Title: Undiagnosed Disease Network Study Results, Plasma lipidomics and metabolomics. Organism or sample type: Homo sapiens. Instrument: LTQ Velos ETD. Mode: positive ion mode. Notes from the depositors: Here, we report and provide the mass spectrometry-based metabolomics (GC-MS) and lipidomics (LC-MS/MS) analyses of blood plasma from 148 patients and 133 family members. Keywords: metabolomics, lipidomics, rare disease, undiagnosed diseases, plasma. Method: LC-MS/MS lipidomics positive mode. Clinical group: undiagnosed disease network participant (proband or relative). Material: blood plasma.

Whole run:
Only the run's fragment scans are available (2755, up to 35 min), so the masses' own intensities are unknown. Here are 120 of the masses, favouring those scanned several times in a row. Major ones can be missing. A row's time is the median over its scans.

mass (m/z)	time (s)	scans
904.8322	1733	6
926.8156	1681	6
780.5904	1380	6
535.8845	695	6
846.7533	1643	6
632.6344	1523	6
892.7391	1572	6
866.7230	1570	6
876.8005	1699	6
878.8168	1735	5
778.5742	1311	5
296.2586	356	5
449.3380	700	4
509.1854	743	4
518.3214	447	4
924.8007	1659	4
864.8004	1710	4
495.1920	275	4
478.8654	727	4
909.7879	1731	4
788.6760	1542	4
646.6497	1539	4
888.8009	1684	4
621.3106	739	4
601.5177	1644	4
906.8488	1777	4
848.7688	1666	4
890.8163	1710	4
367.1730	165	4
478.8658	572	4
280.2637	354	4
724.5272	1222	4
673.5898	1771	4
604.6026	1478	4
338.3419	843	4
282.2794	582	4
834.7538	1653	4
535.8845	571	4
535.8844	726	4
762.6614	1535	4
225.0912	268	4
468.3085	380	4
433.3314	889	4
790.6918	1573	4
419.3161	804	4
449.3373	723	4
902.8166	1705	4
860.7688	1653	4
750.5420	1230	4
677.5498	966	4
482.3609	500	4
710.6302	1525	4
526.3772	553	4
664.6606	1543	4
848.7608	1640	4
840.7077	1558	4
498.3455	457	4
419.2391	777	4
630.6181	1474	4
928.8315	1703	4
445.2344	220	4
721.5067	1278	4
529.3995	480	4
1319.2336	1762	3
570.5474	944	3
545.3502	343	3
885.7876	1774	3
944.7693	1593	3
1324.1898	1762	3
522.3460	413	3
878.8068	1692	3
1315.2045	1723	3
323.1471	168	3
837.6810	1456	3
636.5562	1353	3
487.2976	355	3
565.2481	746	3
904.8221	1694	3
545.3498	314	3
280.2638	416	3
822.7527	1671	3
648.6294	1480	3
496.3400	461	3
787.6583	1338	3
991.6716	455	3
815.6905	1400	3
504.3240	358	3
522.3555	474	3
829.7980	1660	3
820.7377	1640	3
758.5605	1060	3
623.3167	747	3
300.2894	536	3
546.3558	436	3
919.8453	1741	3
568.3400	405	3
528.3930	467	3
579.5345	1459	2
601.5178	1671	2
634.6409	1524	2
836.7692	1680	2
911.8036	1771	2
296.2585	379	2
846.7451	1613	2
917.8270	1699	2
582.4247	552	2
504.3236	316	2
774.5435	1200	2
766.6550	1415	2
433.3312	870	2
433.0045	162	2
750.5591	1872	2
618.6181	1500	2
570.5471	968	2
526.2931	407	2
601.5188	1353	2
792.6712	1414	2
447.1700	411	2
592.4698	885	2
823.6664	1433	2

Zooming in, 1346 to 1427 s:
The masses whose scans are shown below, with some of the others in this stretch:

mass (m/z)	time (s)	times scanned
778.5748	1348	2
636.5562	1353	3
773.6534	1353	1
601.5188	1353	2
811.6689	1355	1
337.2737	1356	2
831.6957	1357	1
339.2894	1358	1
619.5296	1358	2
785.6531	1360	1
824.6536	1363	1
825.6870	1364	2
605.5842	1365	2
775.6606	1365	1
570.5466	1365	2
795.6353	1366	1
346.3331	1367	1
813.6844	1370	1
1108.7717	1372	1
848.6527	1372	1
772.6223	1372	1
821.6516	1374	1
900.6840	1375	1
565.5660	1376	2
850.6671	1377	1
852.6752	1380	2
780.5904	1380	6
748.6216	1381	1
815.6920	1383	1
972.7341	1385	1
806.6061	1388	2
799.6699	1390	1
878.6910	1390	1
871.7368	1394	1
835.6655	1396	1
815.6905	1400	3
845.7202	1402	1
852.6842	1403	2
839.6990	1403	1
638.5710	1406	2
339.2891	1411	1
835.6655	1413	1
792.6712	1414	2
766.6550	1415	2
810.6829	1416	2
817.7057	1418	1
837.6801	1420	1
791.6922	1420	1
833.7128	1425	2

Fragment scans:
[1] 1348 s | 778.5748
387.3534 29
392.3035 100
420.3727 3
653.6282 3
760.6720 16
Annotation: Ion formula probably C45H81NO7P+.

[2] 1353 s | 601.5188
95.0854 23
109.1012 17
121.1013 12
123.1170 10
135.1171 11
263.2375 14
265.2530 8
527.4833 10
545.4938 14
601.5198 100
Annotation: Ion formula probably C39H69O4+. Estimated probability 0.85.
Peaks:
- 95.0854: C7H11+
- 109.1012: C8H13+
- 121.1013: C9H13+
- 123.1170: C9H15+
- 135.1171: C10H15+
- 263.2375: C18H31O+
- 265.2530: C18H33O+
- 527.4833: C36H63O2+ (C3H6O2 lost)
- 545.4938: C36H65O3+ (C3H4O lost)
- 601.5198: C39H69O4+ precursor

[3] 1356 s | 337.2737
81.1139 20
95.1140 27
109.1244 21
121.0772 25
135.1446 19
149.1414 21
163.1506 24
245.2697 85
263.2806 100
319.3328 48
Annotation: Ion formula probably C21H37O3+. This scan alone may not settle the call.

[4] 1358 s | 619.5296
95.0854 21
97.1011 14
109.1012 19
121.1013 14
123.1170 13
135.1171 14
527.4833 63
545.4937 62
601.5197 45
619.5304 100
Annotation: C39H71O5+; most likely C39H70O5 as [M+H]+. No structure assigned. Estimated probability 0.85.
Peaks:
- 95.0854: C7H11+
- 97.1011: C7H13+
- 109.1012: C8H13+
- 121.1013: C9H13+
- 123.1170: C9H15+
- 135.1171: C10H15+
- 527.4833: C36H63O2+ (C3H8O3 lost)
- 545.4937: C36H65O3+ (C3H6O2 lost)
- 601.5197: C39H69O4+ (H2O lost)
- 619.5304: C39H71O5+ precursor

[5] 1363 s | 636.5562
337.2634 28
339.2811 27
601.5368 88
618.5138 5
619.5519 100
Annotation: Ion formula probably C39H74NO5+. This scan alone may not settle the call.

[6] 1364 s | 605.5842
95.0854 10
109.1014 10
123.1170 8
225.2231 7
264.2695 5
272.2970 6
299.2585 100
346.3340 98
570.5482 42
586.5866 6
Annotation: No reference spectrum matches. No formula scored well. Mass differences fit H2O + NH3 to 570.5482. By mass alone: 123.1170 C9H15+, 109.1014 C8H13+, 95.0854 C7H11+.

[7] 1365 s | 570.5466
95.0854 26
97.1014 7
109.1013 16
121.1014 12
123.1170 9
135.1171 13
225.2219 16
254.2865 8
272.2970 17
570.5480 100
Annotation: Ion formula probably C35H72NO4+. This scan alone may not settle the call. Estimated probability 0.70.
Peaks:
- 95.0854: C7H11+
- 97.1014: C7H13+
- 109.1013: C8H13+
- 121.1014: C9H13+
- 123.1170: C9H15+
- 135.1171: C10H15+
- 225.2219: C15H29O+
- 570.5480: C35H72NO4+ precursor

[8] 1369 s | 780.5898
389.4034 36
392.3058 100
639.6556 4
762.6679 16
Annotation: Ion formula probably C45H83NO7P+. Estimated probability 0.61.

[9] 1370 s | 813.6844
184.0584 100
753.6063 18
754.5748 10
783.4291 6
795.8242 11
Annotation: Ion formula probably C47H94N2O6P+. This scan alone may not settle the call. Some main peaks are unassigned, so the spectrum may be mixed.

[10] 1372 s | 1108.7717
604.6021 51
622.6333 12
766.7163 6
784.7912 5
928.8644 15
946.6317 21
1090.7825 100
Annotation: C58H110NO18+; most likely C58H109NO18 as [M+H]+. No structure assigned. Some main peaks are unassigned, so the spectrum may be mixed.

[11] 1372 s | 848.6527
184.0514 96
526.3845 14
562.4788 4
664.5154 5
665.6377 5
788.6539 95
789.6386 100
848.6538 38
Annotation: Probably PC O-42:6, C50H90NO7P, as [M+H]+. This scan alone may not settle the call. Estimated probability 0.87.
Peaks:
- 789.6386: C48H88NO5P+•
- 848.6538: C50H91NO7P+ precursor

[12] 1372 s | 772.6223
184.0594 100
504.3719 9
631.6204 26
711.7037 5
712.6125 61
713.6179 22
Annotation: Ion formula probably C44H87NO7P+. This scan alone may not settle the call.

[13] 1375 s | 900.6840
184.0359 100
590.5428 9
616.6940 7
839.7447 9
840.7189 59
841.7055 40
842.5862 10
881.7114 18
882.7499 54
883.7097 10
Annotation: Ion formula probably C54H95NO7P+. This scan alone may not settle the call.

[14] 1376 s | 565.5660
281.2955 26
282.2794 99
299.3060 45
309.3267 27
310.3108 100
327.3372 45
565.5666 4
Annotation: Likely N-[2-(hexadecanoylamino)ethyl]octadecanamide, CCCCCCCCCCCCCCCCCC(=O)NCCNC(=O)CCCCCCCCCCCCCCC or a close isomer (C36H72N2O2, [M+H]+). Estimated probability 0.73. Class: Fatty Acyls.
Peaks:
- 281.2955: C18H37N2+
- 282.2794: C18H36NO+
- 299.3060: C18H39N2O+
- 309.3267: C20H41N2+
- 310.3108: C20H40NO+
- 327.3372: C20H43N2O+
- 565.5666: C36H73N2O2+ precursor

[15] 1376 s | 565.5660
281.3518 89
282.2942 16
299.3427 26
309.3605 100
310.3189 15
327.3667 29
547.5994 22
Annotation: The ion is C36H73N2O2+. This scan alone may not settle the call. Some main peaks are unassigned, so the spectrum may be mixed.

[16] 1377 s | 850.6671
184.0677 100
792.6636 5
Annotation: Ion formula probably C50H93NO7P+. Some main peaks are unassigned, so the spectrum may be mixed.

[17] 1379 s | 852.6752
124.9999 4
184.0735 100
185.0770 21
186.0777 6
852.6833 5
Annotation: Probably PC O-42:5, C50H92NO7P, as [M+H]+. What was isolated is the M+2 isotope of that ion. Estimated probability 0.74.

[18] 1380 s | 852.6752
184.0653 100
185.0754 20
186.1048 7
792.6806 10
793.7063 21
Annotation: A weak lead: PC 42:3, C50H94NO8P, [M+H-H2O]+. What was isolated is the M+2 isotope of that ion. Estimated probability 0.65.

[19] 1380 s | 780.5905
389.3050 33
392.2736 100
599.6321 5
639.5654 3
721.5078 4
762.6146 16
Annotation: Ion formula probably C45H83NO7P+.

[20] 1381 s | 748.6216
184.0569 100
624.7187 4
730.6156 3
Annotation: Ion formula probably C42H87NO7P+. This scan alone may not settle the call.

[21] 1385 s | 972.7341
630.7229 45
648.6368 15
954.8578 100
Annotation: Ion formula probably C54H102NO13+. This scan alone may not settle the call. Some main peaks are unassigned, so the spectrum may be mixed.

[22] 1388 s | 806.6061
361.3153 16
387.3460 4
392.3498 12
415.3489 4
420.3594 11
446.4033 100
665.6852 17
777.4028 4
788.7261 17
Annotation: The ion is C47H85NO7P+. Estimated probability 0.95. Class: Glycerophospholipids. This scan alone may not settle the call.
Peaks:
- 420.3594: C23H51NO3P+

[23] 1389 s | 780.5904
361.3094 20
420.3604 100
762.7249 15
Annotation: Ion formula probably C45H83NO7P+. This scan alone may not settle the call. Estimated probability 0.88.
Peaks:
- 361.3094: C24H41O2+
- 420.3604: C23H51NO3P+

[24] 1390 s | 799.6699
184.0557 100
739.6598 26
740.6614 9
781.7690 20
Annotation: Ion formula probably C46H92N2O6P+. This scan alone may not settle the call. Some main peaks are unassigned, so the spectrum may be mixed.

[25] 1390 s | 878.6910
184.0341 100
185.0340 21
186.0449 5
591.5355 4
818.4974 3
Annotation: Ion formula probably C52H95NO7P+. What was isolated is the M+2 isotope of that ion.

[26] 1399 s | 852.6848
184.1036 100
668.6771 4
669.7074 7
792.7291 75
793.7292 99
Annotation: Ion formula probably C50H95NO7P+. This scan alone may not settle the call. Some main peaks are unassigned, so the spectrum may be mixed.

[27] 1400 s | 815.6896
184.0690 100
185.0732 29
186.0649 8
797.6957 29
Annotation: Ion formula probably C47H94N2O6P+. What was isolated is the M+2 isotope of that ion.

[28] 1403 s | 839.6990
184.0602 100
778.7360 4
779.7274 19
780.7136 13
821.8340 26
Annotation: The ion is C49H96N2O6P+. This scan alone may not settle the call.

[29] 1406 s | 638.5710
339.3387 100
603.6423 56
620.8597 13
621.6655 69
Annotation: Ion formula probably C39H76NO5+. This scan alone may not settle the call. Some main peaks are unassigned, so the spectrum may be mixed.

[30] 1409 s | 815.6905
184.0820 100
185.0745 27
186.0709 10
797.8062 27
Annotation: Ion formula probably C47H94N2O6P+. What was isolated is the M+2 isotope of that ion.

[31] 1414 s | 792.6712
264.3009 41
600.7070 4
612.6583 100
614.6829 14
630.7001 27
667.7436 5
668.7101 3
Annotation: Probably HexCer 42:2;O2, C48H91NO8, as [M+H-H2O]+. This scan alone may not settle the call. Estimated probability 0.76.

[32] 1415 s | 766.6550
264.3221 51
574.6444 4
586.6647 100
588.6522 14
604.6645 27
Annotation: The ion is C46H88NO7+. This scan alone may not settle the call.

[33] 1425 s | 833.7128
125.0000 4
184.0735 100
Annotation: C47H98N2O7P+; most likely C47H97N2O7P as [M+H]+. No structure assigned. This scan alone may not settle the call. Estimated probability 0.75.
Peaks:
- 184.0735: C5H15NO4P+

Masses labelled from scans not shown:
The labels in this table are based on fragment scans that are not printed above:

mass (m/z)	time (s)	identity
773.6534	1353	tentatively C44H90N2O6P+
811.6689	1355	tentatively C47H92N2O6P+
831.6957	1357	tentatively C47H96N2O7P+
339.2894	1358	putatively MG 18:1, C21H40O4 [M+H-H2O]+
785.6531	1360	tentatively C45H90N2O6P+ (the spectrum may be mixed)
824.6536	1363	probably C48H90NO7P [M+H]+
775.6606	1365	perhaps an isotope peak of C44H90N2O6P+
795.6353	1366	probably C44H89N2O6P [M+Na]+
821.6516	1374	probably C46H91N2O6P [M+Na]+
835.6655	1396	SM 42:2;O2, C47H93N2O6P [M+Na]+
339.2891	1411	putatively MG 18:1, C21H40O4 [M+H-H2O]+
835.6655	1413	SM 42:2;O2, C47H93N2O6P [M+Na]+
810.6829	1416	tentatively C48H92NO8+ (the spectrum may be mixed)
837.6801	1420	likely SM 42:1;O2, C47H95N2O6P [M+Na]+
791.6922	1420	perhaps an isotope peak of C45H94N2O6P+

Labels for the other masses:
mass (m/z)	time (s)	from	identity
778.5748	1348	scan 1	tentatively C45H81NO7P+
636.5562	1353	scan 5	tentatively C39H74NO5+
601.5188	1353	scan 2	tentatively C39H69O4+
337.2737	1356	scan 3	tentatively C21H37O3+
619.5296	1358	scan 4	probably C39H70O5 [M+H]+
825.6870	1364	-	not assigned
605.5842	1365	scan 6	not assigned
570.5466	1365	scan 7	tentatively C35H72NO4+
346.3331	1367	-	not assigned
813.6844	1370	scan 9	tentatively C47H94N2O6P+ (the spectrum may be mixed)
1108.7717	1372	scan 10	probably C58H109NO18 [M+H]+ (the spectrum may be mixed)
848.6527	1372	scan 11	likely PC O-42:6, C50H90NO7P [M+H]+
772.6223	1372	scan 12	tentatively C44H87NO7P+
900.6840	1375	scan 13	tentatively C54H95NO7P+
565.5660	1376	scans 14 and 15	likely N-[2-(hexadecanoylamino)ethyl]octadecanamide or an isomer, C36H72N2O2 [M+H]+, usually a lab contaminant
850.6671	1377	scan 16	tentatively C50H93NO7P+ (the spectrum may be mixed)
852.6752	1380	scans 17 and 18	perhaps an isotope peak of C50H93NO7P+
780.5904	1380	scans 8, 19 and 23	tentatively C45H83NO7P+
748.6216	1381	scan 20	tentatively C42H87NO7P+
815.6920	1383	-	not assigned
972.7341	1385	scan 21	tentatively C54H102NO13+ (the spectrum may be mixed)
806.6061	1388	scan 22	probably C47H85NO7P+
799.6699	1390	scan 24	tentatively C46H92N2O6P+ (the spectrum may be mixed)
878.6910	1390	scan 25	perhaps an isotope peak of C52H95NO7P+
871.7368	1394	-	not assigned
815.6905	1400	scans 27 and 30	perhaps an isotope peak of C47H94N2O6P+
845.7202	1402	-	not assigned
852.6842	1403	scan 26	tentatively C50H95NO7P+ (the spectrum may be mixed)
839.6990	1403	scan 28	probably C49H96N2O6P+
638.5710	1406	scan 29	tentatively C39H76NO5+ (the spectrum may be mixed)
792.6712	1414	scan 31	likely HexCer 42:2;O2, C48H91NO8 [M+H-H2O]+
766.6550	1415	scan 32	probably C46H88NO7+
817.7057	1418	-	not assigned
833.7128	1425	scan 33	probably C47H97N2O7P [M+H]+